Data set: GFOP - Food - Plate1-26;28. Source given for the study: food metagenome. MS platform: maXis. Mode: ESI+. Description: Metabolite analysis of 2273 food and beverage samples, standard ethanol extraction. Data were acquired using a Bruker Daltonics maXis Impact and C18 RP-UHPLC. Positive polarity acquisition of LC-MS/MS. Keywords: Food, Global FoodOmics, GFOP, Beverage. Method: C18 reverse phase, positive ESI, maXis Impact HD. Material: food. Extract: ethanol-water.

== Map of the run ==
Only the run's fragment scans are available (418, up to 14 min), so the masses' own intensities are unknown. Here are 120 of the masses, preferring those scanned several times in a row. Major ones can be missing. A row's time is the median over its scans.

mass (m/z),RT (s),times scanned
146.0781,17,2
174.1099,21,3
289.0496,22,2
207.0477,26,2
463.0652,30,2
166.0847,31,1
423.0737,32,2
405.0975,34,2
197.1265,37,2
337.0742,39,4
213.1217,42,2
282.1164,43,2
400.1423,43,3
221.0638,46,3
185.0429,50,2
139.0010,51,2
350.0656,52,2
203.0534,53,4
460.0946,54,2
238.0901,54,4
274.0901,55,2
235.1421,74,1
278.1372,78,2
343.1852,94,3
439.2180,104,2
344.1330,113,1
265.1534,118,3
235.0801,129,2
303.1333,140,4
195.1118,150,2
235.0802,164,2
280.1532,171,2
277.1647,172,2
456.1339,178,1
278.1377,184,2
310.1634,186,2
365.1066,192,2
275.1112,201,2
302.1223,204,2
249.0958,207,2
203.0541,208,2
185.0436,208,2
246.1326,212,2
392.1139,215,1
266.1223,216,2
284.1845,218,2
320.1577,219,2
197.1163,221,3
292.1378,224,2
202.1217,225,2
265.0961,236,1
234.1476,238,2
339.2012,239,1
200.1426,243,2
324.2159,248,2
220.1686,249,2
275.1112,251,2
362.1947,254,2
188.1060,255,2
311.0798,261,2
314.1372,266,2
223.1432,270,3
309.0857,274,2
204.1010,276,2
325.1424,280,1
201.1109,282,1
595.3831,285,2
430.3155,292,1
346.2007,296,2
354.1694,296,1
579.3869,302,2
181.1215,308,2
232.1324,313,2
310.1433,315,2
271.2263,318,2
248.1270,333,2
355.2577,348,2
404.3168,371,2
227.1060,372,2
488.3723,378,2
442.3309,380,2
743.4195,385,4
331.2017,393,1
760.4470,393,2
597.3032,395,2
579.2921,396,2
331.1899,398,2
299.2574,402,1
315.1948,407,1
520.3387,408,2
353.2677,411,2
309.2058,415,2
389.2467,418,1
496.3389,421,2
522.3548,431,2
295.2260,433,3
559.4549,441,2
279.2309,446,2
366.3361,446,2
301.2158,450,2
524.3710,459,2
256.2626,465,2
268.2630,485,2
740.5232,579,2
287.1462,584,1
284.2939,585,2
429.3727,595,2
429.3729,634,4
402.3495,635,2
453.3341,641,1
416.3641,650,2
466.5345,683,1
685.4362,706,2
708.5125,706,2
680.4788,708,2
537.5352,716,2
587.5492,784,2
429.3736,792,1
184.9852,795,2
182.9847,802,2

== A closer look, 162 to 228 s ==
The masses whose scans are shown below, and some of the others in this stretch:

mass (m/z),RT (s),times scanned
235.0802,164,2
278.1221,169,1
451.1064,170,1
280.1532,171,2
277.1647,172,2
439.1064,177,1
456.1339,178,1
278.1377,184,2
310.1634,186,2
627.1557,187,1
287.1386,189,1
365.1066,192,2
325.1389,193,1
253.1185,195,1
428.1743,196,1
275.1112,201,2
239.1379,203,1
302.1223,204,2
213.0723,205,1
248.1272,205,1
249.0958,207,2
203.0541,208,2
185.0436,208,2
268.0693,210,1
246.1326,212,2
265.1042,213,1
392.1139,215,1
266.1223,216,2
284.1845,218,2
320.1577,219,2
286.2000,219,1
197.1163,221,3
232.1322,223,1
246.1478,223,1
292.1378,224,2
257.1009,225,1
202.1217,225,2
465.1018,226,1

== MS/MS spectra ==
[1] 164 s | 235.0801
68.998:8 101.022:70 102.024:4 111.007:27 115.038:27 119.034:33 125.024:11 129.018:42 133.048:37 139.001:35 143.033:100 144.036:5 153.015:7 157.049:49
C9H15O7+; most likely C9H14O7 as [M+H]+. No structure assigned. Class: Carboxylic acids and derivatives.
Structure candidates for C9H14O7 [M+H]+, most likely first:
Trimethyl citrate, COC(=O)CC(O)(CC(=O)OC)C(=O)OC (8%)
3-ethoxycarbonyl-3-hydroxy-5-methoxy-5-oxopentanoic acid, CCOC(=O)C(O)(CC(=O)O)CC(=O)OC (6%)
none of these (86%)
Annotated peaks:
157.049: C7H9O4+ (loss of C2H6O3)
143.033: C6H7O4+ (loss of C3H8O3)
133.048: C5H9O4+ (loss of C4H6O3)
129.018: C5H5O4+ (loss of C4H10O3)
119.034: C4H7O4+ (loss of C5H8O3)
115.038: C5H7O3+ (loss of C4H8O4)
111.007: C5H3O3+
101.022: C4H5O3+ (loss of C5H10O4)

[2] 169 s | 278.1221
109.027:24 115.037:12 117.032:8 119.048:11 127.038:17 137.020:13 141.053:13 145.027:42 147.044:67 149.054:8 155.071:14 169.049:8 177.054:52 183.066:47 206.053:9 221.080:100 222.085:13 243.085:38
Neutral losses: H2O + NH3 to 243.085.

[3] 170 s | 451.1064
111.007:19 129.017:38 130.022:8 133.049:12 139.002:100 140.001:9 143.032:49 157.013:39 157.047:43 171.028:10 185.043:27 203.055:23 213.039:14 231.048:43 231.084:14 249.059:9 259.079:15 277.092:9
Composition C17H23O14+; not identified further. Class: Carboxylic acids and derivatives.
Annotated peaks:
259.079: C11H15O7+ (loss of C6H8O7)
249.059: C9H13O8+
231.048: C9H11O7+
213.039: C9H9O6+
185.043: C8H9O5+
171.028: C7H7O5+
157.013: C6H5O5+
143.032: C6H7O4+
133.049: C5H9O4+
129.017: C5H5O4+
111.007: C5H3O3+

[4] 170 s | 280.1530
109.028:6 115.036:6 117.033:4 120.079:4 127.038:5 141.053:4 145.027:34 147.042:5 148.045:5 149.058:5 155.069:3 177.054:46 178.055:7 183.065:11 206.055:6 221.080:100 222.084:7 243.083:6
Likely Feruloylcholine, COc1cc(C=CC(=O)OCC[N+](C)(C)C)ccc1O (C15H22NO4, [M]+). Class: Cinnamic acids and derivatives.
Structure candidates for C15H22NO4 [M]+, most likely first:
Feruloylcholine, COc1cc(C=CC(=O)OCC[N+](C)(C)C)ccc1O (75%)
COc1ccc(C=CC(=O)OCC[N+](C)(C)C)cc1O (5%)
none of these (20%)
Annotated peaks:
221.080: C12H13O4+ (loss of C3H9N)
183.065: C9H11O4+ (loss of C6H11N)
177.054: C10H9O3+ feruloyl acylium
147.042: C9H7O2+ coumaroyl acylium
145.027: C9H5O2+
127.038: C6H7O3+ (loss of C9H15NO)
117.033: C8H5O+ (loss of C7H17NO3)
109.028: C6H5O2+ (loss of C9H17NO2)

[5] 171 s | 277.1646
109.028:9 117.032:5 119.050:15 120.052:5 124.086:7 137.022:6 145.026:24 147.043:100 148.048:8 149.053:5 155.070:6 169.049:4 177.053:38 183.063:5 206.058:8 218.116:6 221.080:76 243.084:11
Tentatively Coumaroyl agmatine, NC(N)=NCCCCNC(=O)C=Cc1ccc(O)cc1 (C14H20N4O2, [M+H]+). Class: Cinnamic acids and derivatives.
Structure candidates for C14H20N4O2 [M+H]+, most likely first:
Coumaroyl agmatine, NC(N)=NCCCCNC(=O)C=Cc1ccc(O)cc1 (65%)
none of these (35%)
Annotated peaks:
218.116: C13H16NO2+ (loss of CH5N3)
177.053: C8H7N3O2+•
147.043: C9H7O2+ (loss of C5H14N4)
124.086: C6H10N3+ (loss of C8H11NO2)
117.032: C8H5O+ (loss of C6H16N4O)
109.028: C6H5O2+ (loss of C8H16N4)

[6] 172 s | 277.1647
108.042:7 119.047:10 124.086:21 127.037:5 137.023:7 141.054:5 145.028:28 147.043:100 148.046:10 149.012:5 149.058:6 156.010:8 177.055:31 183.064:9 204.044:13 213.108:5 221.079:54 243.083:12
Tentatively Coumaroyl agmatine, NC(N)=NCCCCNC(=O)C=Cc1ccc(O)cc1 (C14H20N4O2, [M+H]+). Class: Cinnamic acids and derivatives. This scan alone may not settle the call.
Structure candidates for C14H20N4O2 [M+H]+, most likely first:
Coumaroyl agmatine, NC(N)=NCCCCNC(=O)C=Cc1ccc(O)cc1 (62%)
none of these (38%)
Annotated peaks:
149.058: C9H9O2+ (loss of C5H12N4)
147.043: C9H7O2+ (loss of C5H14N4)
145.028: C9H5O2+ (loss of C5H16N4)
124.086: C6H10N3+ (loss of C8H11NO2)
119.047: C6H5N3+•

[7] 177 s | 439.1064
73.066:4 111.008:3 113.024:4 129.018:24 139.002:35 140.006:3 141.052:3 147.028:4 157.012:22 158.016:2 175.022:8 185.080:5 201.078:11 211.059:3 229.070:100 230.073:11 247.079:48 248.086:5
Ion formula probably C16H23O14+.
Structure candidates for C16H22O14 [M+H]+, most likely first:
O=C(O)CC(O)(CC(=O)OCCCCOC(=O)CC(O)(CC(=O)O)C(=O)O)C(=O)O (29%)
CCC(COC(=O)CC(O)(CC(=O)O)C(=O)O)OC(=O)CC(O)(CC(=O)O)C(=O)O (12%)
CC(COC(=O)CC(O)(CC(=O)O)C(=O)O)COC(=O)CC(O)(CC(=O)O)C(=O)O (7%)
CC(CCOC(=O)CC(O)(CC(=O)O)C(=O)O)OC(=O)CC(O)(CC(=O)O)C(=O)O (5%)
none of these (47%)
Annotated peaks:
247.079: C10H15O7+ (loss of C6H8O7)
229.070: C10H13O6+
185.080: C9H13O4+
175.022: C6H7O6+
157.012: C6H5O5+
147.028: C5H7O5+
129.018: C5H5O4+

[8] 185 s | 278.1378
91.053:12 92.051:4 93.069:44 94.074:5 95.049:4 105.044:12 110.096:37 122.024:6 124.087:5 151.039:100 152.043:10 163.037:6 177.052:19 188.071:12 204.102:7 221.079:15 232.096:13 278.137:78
C15H19NO4, [M+H]+: Convolidine or an isomer (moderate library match). COc1cc(C(=O)OC2CC3CCC(C2)N3)ccc1O. (Benzenoids > Benzene and substituted derivatives).
Annotated peaks:
278.137: precursor
151.039: C8H7O3+ (loss of C7H13NO)
110.096: C7H12N+ (loss of C8H8O4)
93.069: C7H9+ (loss of C8H11NO4)
91.053: C7H7+ (loss of C8H13NO4)

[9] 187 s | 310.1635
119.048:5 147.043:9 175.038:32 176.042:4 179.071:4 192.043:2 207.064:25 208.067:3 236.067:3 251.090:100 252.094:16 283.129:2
[M]+ of Sinapine (C16H24NO5); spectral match. COc1cc(C=CC(=O)OCC[N+](C)(C)C)cc(OC)c1O. Belongs to Phenylpropanoids and polyketides > Cinnamic acids and derivatives.
Annotated peaks:
251.090: C13H15O5+ (loss of C3H9N)
207.064: C11H11O4+ (loss of C5H13NO)
147.043: C9H7O2+ coumaroyl acylium
119.048: C8H7O+ (loss of C8H17NO4)

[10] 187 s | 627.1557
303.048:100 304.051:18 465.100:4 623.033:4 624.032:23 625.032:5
Composition C27H31O17+; not identified further. Class: Flavonoids.
Structure candidates, most likely first:
Delphinidin 3,5-diglucoside, OCC1OC(Oc2cc3c(OC4OC(CO)C(O)C(O)C4O)cc(O)cc3[o+]c2-c2cc(O)c(O)c(O)c2)C(O)C(O)C1O as [M]+ (18%)
q-Gal-glu, O=c1c(OC2OC(CO)C(O)C(O)C2O)c(-c2ccc(O)c(O)c2)oc2cc(OC3OC(CO)C(O)C(O)C3O)cc(O)c12 as [M+H]+ (8%)
none of these (74%)
Annotated peaks:
303.048: C15H11O7+

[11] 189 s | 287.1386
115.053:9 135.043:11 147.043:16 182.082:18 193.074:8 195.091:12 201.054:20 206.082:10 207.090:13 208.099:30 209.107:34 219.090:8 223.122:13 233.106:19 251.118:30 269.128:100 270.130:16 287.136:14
C16H19N2O3+; most likely C16H18N2O3 as [M+H]+. No structure assigned. Class: Harmala alkaloids.
Structure candidates for C16H18N2O3 [M+H]+, most likely first:
5-(9H-pyrido[3,4-b]indol-1-yl)pentane-1,2,5-triol, OCC(O)CCC(O)c1nccc2c1[nH]c1ccccc12 (in silico) (7%)
CC(C(O)CO)C(O)c1nccc2c1[nH]c1ccccc12 (in silico) (5%)
OCC(O)C(O)CCc1nccc2c1[nH]c1ccccc12 (in silico) (3%)
none of these (85%)
Annotated peaks:
287.136: precursor
269.128: C16H17N2O2+ (loss of H2O)
233.106: C16H13N2+ (loss of 3 H2O)
223.122: C15H15N2+ (loss of CH2O2 + H2O)
219.090: C15H11N2+
209.107: C14H13N2+ (loss of C2H6O3)
208.099: C14H12N2+•
207.090: C14H11N2+
201.054: C12H9O3+ (loss of C4H10N2)
195.091: C13H11N2+ (loss of C3H8O3)
182.082: C12H10N2+•
147.043: C9H7O2+ (loss of C7H12N2O)
135.043: C8H7O2+ (loss of C8H12N2O)
115.053: C9H7+ (loss of C7H12N2O3)

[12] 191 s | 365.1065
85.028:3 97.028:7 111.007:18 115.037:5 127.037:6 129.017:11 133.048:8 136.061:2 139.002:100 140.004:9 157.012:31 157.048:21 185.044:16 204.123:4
Ion formula probably C14H21O11+.
Annotated peaks:
185.044: C8H9O5+ (loss of C6H12O6)
157.048: C7H9O4+
157.012: C6H5O5+
129.017: C5H5O4+
127.037: C6H7O3+
115.037: C5H7O3+
111.007: C5H3O3+
97.028: C5H5O2+

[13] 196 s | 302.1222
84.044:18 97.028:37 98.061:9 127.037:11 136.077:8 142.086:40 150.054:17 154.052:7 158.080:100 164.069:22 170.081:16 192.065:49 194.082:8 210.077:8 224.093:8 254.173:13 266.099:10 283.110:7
Neutral losses: 2 H2O to 266.099, C5H8O4 to 170.081. By mass alone: 170.081 C8H12NO3+, 142.086 C7H12NO2+, 97.028 C5H5O2+, 84.044 C4H6NO+.

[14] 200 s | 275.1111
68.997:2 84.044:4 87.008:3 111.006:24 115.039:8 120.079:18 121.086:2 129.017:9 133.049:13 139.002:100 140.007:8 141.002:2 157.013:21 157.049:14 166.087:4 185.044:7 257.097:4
Formula C12H18O7 ([M+H]+), rings plus double bonds: 4. No structure assigned.
Annotated peaks:
185.044: C8H9O5+ (loss of C4H10O2)
157.049: C7H9O4+ (loss of C5H10O3)
157.013: C6H5O5+ (loss of C6H14O2)
133.049: C5H9O4+ (loss of C7H10O3)
129.017: C5H5O4+ (loss of C7H14O3)
115.039: C5H7O3+ (loss of C7H12O4)
111.006: C5H3O3+ (loss of C7H16O4)

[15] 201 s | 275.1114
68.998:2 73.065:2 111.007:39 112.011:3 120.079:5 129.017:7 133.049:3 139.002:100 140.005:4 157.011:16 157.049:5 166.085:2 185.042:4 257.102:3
Ion formula probably C12H19O7+.
Annotated peaks:
157.049: C7H9O4+ (loss of C5H10O3)
157.011: C6H5O5+ (loss of C6H14O2)
129.017: C5H5O4+ (loss of C7H14O3)
111.007: C5H3O3+ (loss of C7H16O4)

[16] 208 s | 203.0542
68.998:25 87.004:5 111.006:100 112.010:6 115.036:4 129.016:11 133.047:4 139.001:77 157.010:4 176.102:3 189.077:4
Composition C8H11O6+; not identified further. Another ion of the same compound would help confirm this. Much of the strong signal is not assigned to this ion.

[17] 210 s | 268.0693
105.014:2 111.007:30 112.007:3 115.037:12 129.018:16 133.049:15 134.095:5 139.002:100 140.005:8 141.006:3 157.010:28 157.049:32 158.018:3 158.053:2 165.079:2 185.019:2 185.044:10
By mass alone: 129.018 C5H5O4+, 111.007 C5H3O3+.

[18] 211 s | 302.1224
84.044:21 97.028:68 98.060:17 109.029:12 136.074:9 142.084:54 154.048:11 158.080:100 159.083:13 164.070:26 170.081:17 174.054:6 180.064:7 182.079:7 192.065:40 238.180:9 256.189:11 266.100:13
Neutral losses: 2 H2O to 266.100, C5H8O4 to 170.081. By mass alone: 170.081 C8H12NO3+, 109.029 C6H5O2+, 84.044 C4H6NO+.

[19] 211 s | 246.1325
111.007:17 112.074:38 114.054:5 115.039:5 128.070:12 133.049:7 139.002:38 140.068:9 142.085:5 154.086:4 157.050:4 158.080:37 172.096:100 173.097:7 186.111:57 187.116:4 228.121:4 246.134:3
C11H20NO5+; most likely C11H19NO5 as [M+H]+. No structure assigned. Class: Carboxylic acids and derivatives.
Annotated peaks:
246.134: precursor
228.121: C11H18NO4+ (loss of H2O)
186.111: C9H16NO3+ (loss of C2H4O2)
172.096: C8H14NO3+ (loss of C3H6O2)
158.080: C7H12NO3+ (loss of C4H8O2)
154.086: C8H12NO2+ (loss of C3H8O3)
142.085: C7H12NO2+ (loss of C4H8O3)
133.049: C5H9O4+ (loss of C6H11NO)
128.070: C6H10NO2+ (loss of C5H10O3)
115.039: C5H7O3+ (loss of C6H13NO2)
114.054: C5H8NO2+ (loss of C6H12O3)
112.074: C6H10NO+ (loss of C5H10O4)
111.007: C5H3O3+

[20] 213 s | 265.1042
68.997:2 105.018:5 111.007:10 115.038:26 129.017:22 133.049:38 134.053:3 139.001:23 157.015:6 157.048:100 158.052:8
Ion formula probably C12H18NaO5+. Another ion of the same compound would help confirm this.
Annotated peaks:
157.048: C7H9O4+ (loss of C5H9NaO)
133.049: C5H9O4+ (loss of C7H9NaO)
129.017: C5H5O4+ (loss of C7H13NaO)
115.038: C5H7O3+ (loss of C7H11NaO2)
111.007: C5H3O3+ (loss of C7H15NaO2)
105.018: C3H5O4+ (loss of C9H13NaO)

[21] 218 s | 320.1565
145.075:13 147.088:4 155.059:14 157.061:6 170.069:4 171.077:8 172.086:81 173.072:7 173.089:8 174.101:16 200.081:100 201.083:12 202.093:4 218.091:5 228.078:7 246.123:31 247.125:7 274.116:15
Not annotated.

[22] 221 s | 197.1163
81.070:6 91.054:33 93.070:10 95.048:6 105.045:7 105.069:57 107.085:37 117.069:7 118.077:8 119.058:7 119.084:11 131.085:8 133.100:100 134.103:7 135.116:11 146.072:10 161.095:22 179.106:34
Neutral formula C11H16O3 ([M+H]+); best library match Loliolide, SMILES OC1CC(C)(C)C2=CC(=O)OC2(C)C1. Compound class: Benzofurans.
Annotated peaks:
179.106: C11H15O2+ (loss of H2O)
161.095: C11H13O+ (loss of 2 H2O)
135.116: C10H15+ (loss of CH2O3)
133.100: C10H13+ (loss of CH2O2 + H2O)
131.085: C10H11+
119.084: C9H11+ (loss of C2H6O3)
117.069: C9H9+
107.085: C8H11+ (loss of C3H6O3)
105.069: C8H9+ (loss of C3H8O3)
95.048: C6H7O+ (loss of C5H10O2)
93.070: C7H9+ (loss of C4H8O3)
91.054: C7H7+ (loss of C4H10O3)
81.070: C6H9+ (loss of C5H8O3)

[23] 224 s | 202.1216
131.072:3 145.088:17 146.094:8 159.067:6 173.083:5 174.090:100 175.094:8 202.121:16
Tentatively 6-ethoxy-2,4-dimethylquinoline, CCOc1ccc2nc(C)cc(C)c2c1 or a related isomer (C13H15NO, [M+H]+). Class: Quinolines and derivatives.
Structure candidates for C13H15NO [M+H]+, most likely first:
6-ethoxy-2,4-dimethylquinoline, CCOc1ccc2nc(C)cc(C)c2c1 (47%)
none of these (53%)
Annotated peaks:
202.121: precursor
174.090: C11H12NO+ (loss of C2H4)
145.088: C10H11N+•

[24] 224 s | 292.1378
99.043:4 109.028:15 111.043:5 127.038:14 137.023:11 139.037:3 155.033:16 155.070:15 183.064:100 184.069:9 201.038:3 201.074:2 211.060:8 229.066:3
C12H22NO7+; most likely C12H18O7 as [M+NH4]+. No structure assigned.
Annotated peaks:
183.064: C9H11O4+
155.070: C8H11O3+ (loss of C4H11NO4)
155.033: C7H7O4+
137.023: C7H5O3+
127.038: C6H7O3+ (loss of C6H15NO4)
111.043: C6H7O2+ (loss of C6H15NO5)
109.028: C6H5O2+
99.043: C5H7O2+ (loss of C7H15NO5)

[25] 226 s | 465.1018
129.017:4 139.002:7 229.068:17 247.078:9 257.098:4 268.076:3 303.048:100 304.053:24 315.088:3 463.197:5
Composition C21H21O12+; not identified further. Class: Flavonoids.
Structure candidates, most likely first:
Delphinidin 3-galactoside, [O-]c1c(O)cc(-c2[o+]c3cc(O)cc(O)c3cc2OC2OC(CO)C(O)C(O)C2O)cc1O as [M+H]+ (22%)
Delphinidin 3-galactoside, OCC1OC(Oc2cc3c(O)cc(O)cc3[o+]c2-c2cc(O)c(O)c(O)c2)C(O)C(O)C1O as [M]+ (18%)
Isoquercitroside, O=c1c(OC2OC(C(O)CO)C(O)C2O)c(-c2ccc(O)c(O)c2)oc2cc(O)cc(O)c12 as [M+H]+ (6%)
Hyperoside, O=c1c(OC2OC(CO)C(O)C(O)C2O)c(-c2ccc(O)c(O)c2)oc2cc(O)cc(O)c12 as [M+H]+ (4%)
none of these (50%)
Annotated peaks:
303.048: C15H11O7+ (loss of C6H10O5)

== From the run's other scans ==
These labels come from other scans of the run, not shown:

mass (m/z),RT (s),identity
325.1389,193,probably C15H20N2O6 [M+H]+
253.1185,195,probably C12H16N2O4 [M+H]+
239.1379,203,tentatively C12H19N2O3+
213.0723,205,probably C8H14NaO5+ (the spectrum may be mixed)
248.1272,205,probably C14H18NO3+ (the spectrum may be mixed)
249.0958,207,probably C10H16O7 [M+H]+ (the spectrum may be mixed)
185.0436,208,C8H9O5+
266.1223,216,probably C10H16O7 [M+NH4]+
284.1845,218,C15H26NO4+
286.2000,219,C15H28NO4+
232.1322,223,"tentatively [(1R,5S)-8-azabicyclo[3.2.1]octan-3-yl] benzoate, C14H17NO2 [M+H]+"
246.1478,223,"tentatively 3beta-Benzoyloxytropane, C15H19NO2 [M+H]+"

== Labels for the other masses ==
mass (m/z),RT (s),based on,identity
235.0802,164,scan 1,probably C9H14O7 [M+H]+
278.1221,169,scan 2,unknown
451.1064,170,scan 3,C17H23O14+
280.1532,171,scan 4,"likely Feruloylcholine, C15H22NO4 [M]+"
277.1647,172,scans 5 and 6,"tentatively Coumaroyl agmatine, C14H20N4O2 [M+H]+"
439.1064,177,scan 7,tentatively C16H23O14+
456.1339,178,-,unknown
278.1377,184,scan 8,"tentatively Convolidine or an isomer, C15H19NO4 [M+H]+"
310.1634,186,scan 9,"putatively Sinapine, C16H24NO5 [M]+"
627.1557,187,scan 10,C27H31O17+
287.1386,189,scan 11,probably C16H18N2O3 [M+H]+
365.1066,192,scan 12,tentatively C14H21O11+
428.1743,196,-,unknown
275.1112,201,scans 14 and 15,probably C12H18O7 [M+H]+
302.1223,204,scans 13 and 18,unknown
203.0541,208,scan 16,probably C8H11O6+ (the spectrum may be mixed)
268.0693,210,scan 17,unknown
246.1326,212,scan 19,probably C11H19NO5 [M+H]+
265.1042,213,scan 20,tentatively C12H18NaO5+
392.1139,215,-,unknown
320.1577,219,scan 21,unknown
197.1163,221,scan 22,"putatively Loliolide, C11H16O3 [M+H]+"
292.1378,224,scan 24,probably C12H18O7 [M+NH4]+
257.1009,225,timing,probably [M+H-H2O]+ of the molecule that gives 292.1378 (C12H18O7)
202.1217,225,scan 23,"tentatively 6-ethoxy-2,4-dimethylquinoline or an isomer, C13H15NO [M+H]+"
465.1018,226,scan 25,C21H21O12+

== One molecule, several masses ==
- At 224 s, 2 masses probably come from one molecule, C12H18O7: 292.1378 [M+NH4]+ and 257.1009 [M+H-H2O]+.